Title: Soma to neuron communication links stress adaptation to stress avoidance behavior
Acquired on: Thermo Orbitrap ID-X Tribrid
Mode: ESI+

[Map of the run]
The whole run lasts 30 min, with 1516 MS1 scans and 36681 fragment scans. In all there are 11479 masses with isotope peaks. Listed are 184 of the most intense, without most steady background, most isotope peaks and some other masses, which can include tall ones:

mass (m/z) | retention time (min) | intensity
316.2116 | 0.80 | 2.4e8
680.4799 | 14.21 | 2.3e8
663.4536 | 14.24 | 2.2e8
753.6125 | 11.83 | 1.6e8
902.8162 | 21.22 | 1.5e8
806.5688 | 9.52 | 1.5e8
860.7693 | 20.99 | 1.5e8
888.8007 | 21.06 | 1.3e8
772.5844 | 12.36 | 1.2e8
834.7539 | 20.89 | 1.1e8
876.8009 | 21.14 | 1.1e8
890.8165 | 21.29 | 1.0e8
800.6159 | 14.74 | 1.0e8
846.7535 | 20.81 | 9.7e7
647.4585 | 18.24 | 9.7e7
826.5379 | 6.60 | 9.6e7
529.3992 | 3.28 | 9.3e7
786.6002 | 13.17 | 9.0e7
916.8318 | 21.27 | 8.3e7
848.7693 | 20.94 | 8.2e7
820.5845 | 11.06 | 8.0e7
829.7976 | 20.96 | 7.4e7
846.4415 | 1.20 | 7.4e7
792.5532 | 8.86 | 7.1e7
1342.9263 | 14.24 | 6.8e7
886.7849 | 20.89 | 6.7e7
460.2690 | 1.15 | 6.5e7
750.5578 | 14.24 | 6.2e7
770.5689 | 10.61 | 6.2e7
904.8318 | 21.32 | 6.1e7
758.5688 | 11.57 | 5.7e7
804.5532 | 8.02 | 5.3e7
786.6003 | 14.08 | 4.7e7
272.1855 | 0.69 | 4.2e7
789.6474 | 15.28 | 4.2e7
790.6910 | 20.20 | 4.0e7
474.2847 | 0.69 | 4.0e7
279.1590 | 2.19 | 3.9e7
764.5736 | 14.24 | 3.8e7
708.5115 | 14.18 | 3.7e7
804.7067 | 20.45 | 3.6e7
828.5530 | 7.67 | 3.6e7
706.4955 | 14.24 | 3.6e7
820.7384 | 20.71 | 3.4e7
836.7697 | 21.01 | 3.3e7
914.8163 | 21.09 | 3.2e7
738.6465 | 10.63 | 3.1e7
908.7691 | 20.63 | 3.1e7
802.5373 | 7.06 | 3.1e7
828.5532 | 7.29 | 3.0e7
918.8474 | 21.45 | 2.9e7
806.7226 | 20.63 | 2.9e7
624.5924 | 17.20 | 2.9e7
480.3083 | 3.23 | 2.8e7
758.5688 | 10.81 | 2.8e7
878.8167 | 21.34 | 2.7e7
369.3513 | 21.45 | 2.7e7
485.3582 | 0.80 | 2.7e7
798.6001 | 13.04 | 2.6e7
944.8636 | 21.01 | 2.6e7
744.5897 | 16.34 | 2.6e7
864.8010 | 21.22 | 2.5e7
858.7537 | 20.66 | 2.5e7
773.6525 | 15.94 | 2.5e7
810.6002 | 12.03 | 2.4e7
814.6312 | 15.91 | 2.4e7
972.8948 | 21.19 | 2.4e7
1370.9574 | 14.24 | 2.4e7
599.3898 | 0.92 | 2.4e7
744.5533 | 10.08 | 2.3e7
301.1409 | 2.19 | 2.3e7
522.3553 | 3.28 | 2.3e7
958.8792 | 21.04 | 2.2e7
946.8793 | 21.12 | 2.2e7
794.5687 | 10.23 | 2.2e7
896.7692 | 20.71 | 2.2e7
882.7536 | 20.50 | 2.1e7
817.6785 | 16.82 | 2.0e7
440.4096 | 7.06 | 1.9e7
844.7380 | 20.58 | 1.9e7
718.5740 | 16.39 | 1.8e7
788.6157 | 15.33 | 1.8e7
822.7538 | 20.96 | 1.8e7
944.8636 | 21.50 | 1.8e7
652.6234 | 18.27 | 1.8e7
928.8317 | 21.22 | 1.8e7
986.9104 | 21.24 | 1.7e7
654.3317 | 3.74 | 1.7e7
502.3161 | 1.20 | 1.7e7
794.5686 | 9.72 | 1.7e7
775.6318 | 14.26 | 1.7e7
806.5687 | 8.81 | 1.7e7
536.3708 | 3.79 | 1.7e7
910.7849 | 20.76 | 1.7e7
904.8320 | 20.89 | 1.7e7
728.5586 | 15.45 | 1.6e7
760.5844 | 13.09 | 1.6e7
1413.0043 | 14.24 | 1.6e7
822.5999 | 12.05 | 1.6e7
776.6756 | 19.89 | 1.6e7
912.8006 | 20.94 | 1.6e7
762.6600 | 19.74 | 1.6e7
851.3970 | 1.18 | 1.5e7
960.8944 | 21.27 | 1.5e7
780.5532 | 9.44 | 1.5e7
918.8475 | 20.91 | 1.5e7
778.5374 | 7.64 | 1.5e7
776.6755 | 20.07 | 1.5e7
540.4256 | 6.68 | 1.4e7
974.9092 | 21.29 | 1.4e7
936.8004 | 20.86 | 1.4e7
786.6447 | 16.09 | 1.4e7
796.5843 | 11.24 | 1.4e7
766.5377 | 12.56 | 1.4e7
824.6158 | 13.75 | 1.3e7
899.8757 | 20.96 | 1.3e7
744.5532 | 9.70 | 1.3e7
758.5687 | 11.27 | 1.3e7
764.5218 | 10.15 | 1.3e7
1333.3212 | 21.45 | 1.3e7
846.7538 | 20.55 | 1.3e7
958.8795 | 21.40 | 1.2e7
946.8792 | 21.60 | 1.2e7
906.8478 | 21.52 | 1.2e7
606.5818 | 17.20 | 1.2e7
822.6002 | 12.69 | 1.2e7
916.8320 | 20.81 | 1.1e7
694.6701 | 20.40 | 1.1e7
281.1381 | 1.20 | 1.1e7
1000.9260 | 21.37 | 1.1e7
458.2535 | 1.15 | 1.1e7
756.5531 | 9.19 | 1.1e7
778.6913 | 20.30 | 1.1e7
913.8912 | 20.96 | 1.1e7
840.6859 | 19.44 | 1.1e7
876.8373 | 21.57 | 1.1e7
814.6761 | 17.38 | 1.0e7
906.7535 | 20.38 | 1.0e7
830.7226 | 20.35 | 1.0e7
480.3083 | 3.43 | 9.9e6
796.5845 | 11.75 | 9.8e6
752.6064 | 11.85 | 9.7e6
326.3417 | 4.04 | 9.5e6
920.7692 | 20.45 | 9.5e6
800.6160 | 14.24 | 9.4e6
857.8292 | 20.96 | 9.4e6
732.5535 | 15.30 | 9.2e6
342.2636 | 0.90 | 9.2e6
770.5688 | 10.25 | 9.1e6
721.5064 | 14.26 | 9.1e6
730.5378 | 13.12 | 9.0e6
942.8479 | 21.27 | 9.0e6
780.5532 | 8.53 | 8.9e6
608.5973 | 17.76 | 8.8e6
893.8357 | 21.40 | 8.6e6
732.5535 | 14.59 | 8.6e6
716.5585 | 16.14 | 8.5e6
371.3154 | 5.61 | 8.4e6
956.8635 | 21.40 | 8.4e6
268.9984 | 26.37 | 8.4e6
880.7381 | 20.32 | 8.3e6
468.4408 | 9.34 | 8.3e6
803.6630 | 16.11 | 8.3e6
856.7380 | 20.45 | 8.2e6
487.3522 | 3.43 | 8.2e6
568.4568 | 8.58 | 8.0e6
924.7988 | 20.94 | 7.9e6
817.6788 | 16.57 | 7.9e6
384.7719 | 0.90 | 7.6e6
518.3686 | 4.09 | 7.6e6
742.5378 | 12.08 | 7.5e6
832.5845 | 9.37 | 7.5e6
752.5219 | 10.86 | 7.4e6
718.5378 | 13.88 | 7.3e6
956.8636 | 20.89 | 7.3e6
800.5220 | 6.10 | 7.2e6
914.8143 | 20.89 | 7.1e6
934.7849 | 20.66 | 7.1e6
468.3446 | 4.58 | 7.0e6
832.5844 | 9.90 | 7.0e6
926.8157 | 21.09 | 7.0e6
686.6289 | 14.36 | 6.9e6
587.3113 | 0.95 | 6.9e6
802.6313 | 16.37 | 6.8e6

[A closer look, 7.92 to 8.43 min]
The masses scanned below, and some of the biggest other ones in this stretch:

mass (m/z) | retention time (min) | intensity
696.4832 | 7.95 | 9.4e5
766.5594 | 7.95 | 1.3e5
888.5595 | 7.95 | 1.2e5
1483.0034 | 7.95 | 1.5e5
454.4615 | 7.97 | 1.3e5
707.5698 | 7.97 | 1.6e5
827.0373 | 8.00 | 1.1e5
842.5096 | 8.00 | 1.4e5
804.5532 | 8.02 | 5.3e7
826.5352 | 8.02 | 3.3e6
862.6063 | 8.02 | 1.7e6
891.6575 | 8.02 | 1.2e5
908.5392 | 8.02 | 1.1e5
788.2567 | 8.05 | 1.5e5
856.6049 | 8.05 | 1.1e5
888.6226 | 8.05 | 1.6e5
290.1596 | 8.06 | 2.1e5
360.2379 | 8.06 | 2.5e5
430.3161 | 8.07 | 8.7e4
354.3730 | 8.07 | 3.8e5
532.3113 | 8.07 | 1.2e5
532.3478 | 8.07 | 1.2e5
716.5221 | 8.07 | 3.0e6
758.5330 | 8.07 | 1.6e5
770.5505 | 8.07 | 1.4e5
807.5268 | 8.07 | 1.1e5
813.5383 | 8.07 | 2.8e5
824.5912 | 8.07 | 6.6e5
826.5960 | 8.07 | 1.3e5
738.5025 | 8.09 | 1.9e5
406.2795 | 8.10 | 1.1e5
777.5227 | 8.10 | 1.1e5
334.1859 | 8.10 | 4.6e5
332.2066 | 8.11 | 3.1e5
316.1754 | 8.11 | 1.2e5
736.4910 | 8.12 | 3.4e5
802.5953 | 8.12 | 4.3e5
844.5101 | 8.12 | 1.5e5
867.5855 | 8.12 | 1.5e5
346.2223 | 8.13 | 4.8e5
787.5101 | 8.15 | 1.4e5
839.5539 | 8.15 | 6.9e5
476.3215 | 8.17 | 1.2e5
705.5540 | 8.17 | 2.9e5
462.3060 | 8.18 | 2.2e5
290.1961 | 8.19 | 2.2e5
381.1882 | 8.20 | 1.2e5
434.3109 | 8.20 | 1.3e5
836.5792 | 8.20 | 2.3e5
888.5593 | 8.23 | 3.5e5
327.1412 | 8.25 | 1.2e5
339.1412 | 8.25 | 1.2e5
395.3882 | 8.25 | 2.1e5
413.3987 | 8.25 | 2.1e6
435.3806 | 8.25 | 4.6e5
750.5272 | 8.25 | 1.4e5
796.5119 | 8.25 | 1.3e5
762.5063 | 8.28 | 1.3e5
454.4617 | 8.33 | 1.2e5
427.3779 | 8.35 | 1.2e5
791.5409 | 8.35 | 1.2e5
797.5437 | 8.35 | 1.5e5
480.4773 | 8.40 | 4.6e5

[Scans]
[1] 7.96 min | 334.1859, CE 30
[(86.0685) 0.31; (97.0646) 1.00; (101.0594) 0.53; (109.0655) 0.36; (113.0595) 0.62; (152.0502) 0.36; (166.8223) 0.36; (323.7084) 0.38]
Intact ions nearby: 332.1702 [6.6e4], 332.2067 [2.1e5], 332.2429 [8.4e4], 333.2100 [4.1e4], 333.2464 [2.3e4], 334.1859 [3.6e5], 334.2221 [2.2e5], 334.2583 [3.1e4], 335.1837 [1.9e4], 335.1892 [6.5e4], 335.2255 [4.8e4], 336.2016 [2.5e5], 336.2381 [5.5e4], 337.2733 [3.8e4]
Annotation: Composition C15H28NO7+; not identified further. A better scan would help confirm this.
Fragment ions:
- 113.0595 C6H9O2+
- 109.0655 C7H9O+
- 101.0594 C5H9O2+
- 97.0646 C6H9O+

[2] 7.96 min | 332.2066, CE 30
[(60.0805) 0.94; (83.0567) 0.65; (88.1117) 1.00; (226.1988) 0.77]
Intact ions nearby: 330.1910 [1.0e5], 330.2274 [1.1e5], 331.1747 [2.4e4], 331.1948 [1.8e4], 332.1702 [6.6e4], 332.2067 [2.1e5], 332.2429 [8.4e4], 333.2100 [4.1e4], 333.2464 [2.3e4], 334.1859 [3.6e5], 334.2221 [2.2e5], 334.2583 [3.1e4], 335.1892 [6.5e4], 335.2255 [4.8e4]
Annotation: Best ion formula, uncertain: C16H30NO6+. A better scan would help confirm this.
Fragment ions:
- 88.1117 C5H14N+
- 60.0805 C3H10N+

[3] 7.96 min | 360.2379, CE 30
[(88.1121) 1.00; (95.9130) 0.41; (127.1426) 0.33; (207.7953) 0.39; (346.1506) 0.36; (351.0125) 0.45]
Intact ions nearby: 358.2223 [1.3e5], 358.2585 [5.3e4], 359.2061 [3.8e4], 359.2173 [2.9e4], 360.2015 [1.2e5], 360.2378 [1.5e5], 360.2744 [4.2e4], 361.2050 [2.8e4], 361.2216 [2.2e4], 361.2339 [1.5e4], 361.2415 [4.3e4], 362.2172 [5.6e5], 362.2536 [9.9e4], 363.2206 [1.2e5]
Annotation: Best ion formula, uncertain: C18H34NO6+. A better scan would help confirm this. Much of the strong signal is not assigned to this ion. The spectrum may be mixed.

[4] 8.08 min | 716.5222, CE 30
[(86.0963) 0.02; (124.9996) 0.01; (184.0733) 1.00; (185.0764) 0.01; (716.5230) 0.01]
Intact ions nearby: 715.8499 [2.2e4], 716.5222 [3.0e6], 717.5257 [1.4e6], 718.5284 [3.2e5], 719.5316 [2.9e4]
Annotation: C39H75NO8P+; most likely C39H74NO8P as [M+H]+. No structure assigned. Class: Glycerophospholipids.
Fragment ions:
- 716.5230 C39H75NO8P+ precursor
- 184.0733 C5H15NO4P+

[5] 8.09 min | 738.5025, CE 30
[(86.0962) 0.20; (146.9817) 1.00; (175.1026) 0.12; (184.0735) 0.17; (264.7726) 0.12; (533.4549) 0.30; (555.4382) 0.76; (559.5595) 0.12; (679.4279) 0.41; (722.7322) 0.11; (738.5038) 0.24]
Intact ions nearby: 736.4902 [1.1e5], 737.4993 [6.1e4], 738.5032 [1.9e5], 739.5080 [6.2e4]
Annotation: Best ion formula, uncertain: C39H74NNaO8P+.
Fragment ions:
- 738.5038 C39H74NNaO8P+ precursor
- 679.4279 C36H65NaO8P+ loss of C3H9N
- 533.4549 C34H61O4+
- 146.9817 C2H5NaO4P+
- 86.0962 C5H12N+

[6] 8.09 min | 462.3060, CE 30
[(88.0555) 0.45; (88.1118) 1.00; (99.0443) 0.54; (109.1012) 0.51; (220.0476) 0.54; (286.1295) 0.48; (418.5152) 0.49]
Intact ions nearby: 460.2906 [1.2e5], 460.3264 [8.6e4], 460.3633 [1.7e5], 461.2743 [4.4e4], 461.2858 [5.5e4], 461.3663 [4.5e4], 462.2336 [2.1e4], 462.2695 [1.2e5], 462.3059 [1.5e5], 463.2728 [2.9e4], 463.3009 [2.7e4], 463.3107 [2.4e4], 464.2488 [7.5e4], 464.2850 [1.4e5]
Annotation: Best ion formula, uncertain: C23H44NO8+. Another ion of the same compound would help confirm this.
Fragment ions:
- 109.1012 C8H13+
- 99.0443 C5H7O2+
- 88.1118 C5H14N+

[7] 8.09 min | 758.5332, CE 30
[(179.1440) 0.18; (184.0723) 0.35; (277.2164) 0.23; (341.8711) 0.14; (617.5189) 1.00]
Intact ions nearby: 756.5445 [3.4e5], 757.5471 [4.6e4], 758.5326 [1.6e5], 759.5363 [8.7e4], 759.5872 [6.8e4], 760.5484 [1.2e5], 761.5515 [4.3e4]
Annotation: Best ion formula, uncertain: C41H77NO9P+.

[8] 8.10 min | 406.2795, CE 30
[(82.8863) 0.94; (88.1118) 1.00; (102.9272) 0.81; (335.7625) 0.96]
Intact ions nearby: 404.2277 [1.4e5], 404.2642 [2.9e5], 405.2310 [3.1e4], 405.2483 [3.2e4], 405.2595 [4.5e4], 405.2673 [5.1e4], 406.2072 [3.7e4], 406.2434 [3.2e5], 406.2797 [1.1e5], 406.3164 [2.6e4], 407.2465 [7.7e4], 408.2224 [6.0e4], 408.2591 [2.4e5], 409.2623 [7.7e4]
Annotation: Best ion formula, uncertain: C20H40NO7+. Another ion of the same compound would help confirm this. Much of the strong signal is not assigned to this ion. The spectrum may be mixed.

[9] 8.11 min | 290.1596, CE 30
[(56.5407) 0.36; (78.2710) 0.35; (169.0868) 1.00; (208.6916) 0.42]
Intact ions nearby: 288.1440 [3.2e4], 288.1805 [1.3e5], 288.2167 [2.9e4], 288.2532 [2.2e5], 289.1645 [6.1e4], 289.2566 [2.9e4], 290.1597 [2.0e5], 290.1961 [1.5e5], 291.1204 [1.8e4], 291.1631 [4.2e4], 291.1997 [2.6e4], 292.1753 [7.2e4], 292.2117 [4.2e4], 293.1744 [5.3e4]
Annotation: Composition C13H24NO6+; not identified further. A better scan would help confirm this. Much of the strong signal is not assigned to this ion.

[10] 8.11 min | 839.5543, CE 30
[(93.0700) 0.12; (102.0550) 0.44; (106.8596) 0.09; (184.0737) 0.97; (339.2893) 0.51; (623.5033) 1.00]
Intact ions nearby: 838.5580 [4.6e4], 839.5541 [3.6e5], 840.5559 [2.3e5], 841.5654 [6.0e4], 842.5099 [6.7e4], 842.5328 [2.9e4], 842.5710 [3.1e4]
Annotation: Best ion formula, uncertain: C45H80N2O10P+. Another ion of the same compound would help confirm this.
Fragment ions:
- 623.5033 C41H67O4+
- 339.2893 C21H39O3+
- 184.0737 C5H15NO4P+
- 102.0550 C4H8NO2+
- 93.0700 C7H9+

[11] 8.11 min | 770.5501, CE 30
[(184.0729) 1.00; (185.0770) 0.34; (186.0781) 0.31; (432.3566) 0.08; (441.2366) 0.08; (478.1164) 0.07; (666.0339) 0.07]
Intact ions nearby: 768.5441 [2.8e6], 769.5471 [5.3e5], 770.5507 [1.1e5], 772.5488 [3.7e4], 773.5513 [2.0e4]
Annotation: Tentatively the lipid PC 34:5 (C42H74NO8P, [M+NH4]+). What was isolated is the M+1 isotope of that ion.

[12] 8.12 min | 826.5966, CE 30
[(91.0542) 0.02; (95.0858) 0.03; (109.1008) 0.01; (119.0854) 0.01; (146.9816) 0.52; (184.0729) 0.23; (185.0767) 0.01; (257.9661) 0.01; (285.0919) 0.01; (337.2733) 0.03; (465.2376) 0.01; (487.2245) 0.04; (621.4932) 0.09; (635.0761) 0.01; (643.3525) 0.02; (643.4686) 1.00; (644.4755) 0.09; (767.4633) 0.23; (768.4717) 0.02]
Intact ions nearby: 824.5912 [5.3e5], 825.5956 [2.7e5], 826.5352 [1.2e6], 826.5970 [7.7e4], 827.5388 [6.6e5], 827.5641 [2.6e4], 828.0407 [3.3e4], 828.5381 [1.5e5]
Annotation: Probably PC 38:4;O, C46H84NO9P, as [M+H]+. A better scan would help confirm this. The spectrum may be mixed.
Fragment ions:
- 643.4686 C36H68O7P+
- 184.0729 C5H15NO4P+

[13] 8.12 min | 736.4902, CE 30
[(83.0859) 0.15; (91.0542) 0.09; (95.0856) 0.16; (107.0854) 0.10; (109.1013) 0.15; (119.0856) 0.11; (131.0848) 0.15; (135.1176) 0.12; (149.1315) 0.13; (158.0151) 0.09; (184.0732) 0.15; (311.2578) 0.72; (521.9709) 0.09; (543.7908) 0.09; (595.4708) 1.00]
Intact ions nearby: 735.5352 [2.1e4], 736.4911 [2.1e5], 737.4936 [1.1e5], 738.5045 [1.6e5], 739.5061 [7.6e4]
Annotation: Composition C41H71NO8P+; not identified further. Class: Glycerophospholipids.
Fragment ions:
- 595.4708 C39H63O4+
- 311.2578 C19H35O3+
- 184.0732 C5H15NO4P+
- 149.1315 C11H17+
- 135.1176 C10H15+
- 131.0848 C10H11+
- 119.0856 C9H11+
- 109.1013 C8H13+
- 107.0854 C8H11+
- 95.0856 C7H11+
- 91.0542 C7H7+
- 83.0859 C6H11+

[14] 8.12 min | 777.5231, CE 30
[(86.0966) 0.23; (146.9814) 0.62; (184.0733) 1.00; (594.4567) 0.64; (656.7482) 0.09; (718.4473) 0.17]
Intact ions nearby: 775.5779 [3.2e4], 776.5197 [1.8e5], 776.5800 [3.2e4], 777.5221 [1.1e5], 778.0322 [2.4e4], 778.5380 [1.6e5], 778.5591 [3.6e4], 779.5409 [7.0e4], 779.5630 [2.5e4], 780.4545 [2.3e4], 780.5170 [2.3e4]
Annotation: Composition C42H76NNaO8P+; not identified further. Class: Glycerophospholipids. What was isolated is the M+1 isotope of that ion.

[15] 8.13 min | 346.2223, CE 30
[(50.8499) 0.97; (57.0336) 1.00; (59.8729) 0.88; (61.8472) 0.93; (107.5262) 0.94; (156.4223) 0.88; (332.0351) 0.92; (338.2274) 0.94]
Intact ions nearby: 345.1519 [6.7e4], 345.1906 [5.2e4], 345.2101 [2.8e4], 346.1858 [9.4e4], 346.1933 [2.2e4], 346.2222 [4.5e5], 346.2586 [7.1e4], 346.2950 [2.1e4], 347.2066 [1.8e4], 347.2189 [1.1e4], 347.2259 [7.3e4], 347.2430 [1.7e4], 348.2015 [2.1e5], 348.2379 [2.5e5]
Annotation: Best ion formula, uncertain: C17H32NO6+. Much of the strong signal is not assigned to this ion.

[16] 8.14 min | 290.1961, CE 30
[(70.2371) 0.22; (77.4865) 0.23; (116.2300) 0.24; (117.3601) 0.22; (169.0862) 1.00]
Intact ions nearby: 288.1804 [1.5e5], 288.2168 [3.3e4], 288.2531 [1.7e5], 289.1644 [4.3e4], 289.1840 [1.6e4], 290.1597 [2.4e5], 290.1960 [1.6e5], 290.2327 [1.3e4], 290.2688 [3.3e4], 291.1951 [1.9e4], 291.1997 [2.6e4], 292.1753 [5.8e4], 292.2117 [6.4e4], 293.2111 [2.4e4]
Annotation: Best ion formula, uncertain: C14H28NO5+. A better scan would help confirm this. Much of the strong signal is not assigned to this ion. The spectrum may be mixed.

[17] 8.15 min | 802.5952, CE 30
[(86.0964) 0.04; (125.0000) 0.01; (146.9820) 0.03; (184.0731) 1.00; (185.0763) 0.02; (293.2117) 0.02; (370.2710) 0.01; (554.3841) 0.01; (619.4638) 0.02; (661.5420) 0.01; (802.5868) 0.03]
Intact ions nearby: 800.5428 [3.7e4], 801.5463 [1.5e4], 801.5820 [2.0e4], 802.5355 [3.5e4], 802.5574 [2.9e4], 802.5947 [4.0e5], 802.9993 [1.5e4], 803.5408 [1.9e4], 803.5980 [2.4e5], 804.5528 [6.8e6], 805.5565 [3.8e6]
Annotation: Lipid PC 36:2;O (C44H84NO9P, [M+H]+); chains and positions are not fixed.
Fragment ions:
- 802.5868 C44H85NO9P+ precursor
- 184.0731 C5H15NO4P+

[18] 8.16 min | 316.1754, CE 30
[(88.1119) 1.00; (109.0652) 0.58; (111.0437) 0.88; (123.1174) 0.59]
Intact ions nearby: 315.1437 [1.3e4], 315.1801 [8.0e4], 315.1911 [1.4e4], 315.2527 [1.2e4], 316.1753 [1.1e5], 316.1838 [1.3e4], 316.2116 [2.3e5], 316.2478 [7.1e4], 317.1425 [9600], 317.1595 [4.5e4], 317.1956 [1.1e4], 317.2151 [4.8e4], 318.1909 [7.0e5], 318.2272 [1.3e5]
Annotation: Composition C15H26NO6+; not identified further.
Fragment ions:
- 123.1174 C9H15+
- 111.0437 C6H7O2+
- 109.0652 C7H9O+
- 88.1119 C5H14N+

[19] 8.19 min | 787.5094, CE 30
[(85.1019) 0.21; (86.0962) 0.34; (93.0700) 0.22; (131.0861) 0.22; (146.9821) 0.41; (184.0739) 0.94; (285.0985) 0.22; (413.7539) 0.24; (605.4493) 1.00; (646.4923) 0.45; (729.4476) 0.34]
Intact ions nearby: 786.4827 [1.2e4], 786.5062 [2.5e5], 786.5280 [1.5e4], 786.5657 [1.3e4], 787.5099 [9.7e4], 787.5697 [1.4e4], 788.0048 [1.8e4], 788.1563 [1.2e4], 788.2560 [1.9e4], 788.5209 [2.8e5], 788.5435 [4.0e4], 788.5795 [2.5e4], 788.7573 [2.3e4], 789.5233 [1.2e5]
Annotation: Composition C45H73NO8P+; not identified further. Class: Glycerophospholipids. What was isolated is the M+1 isotope of that ion.

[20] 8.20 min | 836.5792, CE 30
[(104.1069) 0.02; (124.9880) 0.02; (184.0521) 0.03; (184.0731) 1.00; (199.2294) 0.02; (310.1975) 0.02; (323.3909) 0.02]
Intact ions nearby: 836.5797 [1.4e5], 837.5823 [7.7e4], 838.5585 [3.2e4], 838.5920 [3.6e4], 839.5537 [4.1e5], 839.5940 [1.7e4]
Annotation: Best ion formula, uncertain: C47H83NO9P+.
Fragment ions:
- 184.0731 C5H15NO4P+

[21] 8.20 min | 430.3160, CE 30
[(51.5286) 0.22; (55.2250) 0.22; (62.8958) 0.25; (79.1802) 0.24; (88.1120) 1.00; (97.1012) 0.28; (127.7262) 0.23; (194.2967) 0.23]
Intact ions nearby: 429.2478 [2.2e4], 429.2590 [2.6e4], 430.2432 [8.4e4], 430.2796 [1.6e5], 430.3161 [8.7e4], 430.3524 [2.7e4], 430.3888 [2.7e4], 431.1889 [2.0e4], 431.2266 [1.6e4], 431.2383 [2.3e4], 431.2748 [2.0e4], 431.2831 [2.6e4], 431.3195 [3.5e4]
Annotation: Best ion formula, uncertain: C23H44NO6+. Another ion of the same compound would help confirm this. Much of the strong signal is not assigned to this ion. The spectrum may be mixed.

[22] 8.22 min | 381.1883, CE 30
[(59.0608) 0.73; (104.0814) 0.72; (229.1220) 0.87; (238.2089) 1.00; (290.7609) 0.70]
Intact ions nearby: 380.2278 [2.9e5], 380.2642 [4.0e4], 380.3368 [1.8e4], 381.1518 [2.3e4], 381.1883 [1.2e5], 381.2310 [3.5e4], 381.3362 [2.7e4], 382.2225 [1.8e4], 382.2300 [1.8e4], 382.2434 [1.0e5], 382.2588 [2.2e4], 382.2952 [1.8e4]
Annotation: Best ion formula, uncertain: C18H30NaO7+. Another ion of the same compound would help confirm this. Much of the strong signal is not assigned to this ion.

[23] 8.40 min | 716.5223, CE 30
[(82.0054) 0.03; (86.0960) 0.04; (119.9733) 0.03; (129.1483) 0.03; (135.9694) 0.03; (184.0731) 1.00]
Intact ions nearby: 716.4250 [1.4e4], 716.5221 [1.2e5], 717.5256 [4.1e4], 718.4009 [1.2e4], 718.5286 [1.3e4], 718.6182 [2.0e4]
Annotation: Composition C39H75NO8P+; not identified further. Class: Glycerophospholipids.
Fragment ions:
- 184.0731 C5H15NO4P+

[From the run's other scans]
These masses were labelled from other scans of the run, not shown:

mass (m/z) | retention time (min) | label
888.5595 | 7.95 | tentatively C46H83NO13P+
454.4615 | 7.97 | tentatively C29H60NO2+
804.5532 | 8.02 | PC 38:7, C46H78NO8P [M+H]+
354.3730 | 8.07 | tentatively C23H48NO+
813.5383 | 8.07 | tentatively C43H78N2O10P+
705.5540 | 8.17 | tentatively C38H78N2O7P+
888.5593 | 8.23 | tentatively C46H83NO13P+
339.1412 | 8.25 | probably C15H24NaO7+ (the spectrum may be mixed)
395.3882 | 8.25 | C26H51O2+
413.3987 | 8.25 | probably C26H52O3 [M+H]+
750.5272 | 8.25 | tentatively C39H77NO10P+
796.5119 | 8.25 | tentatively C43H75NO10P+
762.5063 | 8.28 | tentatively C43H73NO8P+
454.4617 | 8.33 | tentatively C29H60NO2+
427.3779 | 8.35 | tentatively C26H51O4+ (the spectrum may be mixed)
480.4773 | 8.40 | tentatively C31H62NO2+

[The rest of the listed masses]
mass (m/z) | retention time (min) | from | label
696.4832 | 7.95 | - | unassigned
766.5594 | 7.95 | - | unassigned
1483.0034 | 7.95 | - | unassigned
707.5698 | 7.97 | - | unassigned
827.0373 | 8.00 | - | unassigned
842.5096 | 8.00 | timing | probably [M+K]+ of the molecule that gives 804.5532 (PC 38:7)
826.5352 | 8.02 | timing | probably [M+Na]+ of the molecule that gives 804.5532 (PC 38:7)
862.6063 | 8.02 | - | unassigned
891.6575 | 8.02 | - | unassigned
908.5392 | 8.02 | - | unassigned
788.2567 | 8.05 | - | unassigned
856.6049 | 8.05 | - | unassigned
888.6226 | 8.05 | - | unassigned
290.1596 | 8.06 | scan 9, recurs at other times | probably C13H24NO6+ (the spectrum may be mixed) (perhaps background, or a peak's tail)
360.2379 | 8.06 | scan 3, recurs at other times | tentatively C18H34NO6+ (the spectrum may be mixed) (perhaps background, or a peak's tail)
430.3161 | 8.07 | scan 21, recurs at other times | tentatively C23H44NO6+ (the spectrum may be mixed) (perhaps background, or a peak's tail)
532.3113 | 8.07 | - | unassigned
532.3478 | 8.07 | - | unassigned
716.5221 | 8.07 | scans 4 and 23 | probably C39H74NO8P [M+H]+
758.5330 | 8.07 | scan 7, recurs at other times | tentatively C41H77NO9P+ (perhaps background, or a peak's tail)
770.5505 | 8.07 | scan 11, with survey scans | probably an isotope peak of 766.5373
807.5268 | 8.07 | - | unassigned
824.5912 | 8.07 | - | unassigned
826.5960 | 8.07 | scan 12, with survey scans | probably an isotope peak of 824.5912, and not the ion that its scan alone suggests
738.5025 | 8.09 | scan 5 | tentatively C39H74NNaO8P+
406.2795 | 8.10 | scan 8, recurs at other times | tentatively C20H40NO7+ (the spectrum may be mixed) (perhaps background, or a peak's tail)
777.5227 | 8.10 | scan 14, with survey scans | probably an isotope peak of 776.5195
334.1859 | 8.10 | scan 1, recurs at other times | probably C15H28NO7+ (perhaps background, or a peak's tail)
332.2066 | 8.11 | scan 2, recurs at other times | tentatively C16H30NO6+ (perhaps background, or a peak's tail)
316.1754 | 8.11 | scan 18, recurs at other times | C15H26NO6+ (perhaps background, or a peak's tail)
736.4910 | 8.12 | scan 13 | C41H71NO8P+
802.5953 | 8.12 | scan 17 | PC 36:2;O, C44H84NO9P [M+H]+
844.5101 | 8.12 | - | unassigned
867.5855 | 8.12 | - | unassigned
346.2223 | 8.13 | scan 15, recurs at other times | tentatively C17H32NO6+ (the spectrum may be mixed) (perhaps background, or a peak's tail)
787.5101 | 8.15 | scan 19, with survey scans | probably an isotope peak of 786.5065
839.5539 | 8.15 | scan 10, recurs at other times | tentatively C45H80N2O10P+ (perhaps background, or a peak's tail)
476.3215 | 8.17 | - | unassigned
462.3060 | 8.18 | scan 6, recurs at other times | tentatively C23H44NO8+ (perhaps background, or a peak's tail)
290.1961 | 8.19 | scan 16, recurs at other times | tentatively C14H28NO5+ (the spectrum may be mixed) (perhaps background, or a peak's tail)
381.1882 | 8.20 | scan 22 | tentatively C18H30NaO7+ (the spectrum may be mixed)
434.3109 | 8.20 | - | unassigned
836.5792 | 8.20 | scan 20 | tentatively C47H83NO9P+
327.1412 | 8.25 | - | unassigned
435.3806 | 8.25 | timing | probably [M+Na]+ of the molecule that gives 413.3987 (C26H52O3)
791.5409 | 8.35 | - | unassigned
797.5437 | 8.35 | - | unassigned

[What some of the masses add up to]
- At 8.02 min, 3 masses probably come from one molecule, PC 38:7 (C46H78NO8P): 804.5532 [M+H]+, 826.5352 [M+Na]+ and 842.5096 [M+K]+.
- At 8.25 min, 2 masses probably come from one molecule, C26H52O3: 413.3987 [M+H]+ and 435.3806 [M+Na]+.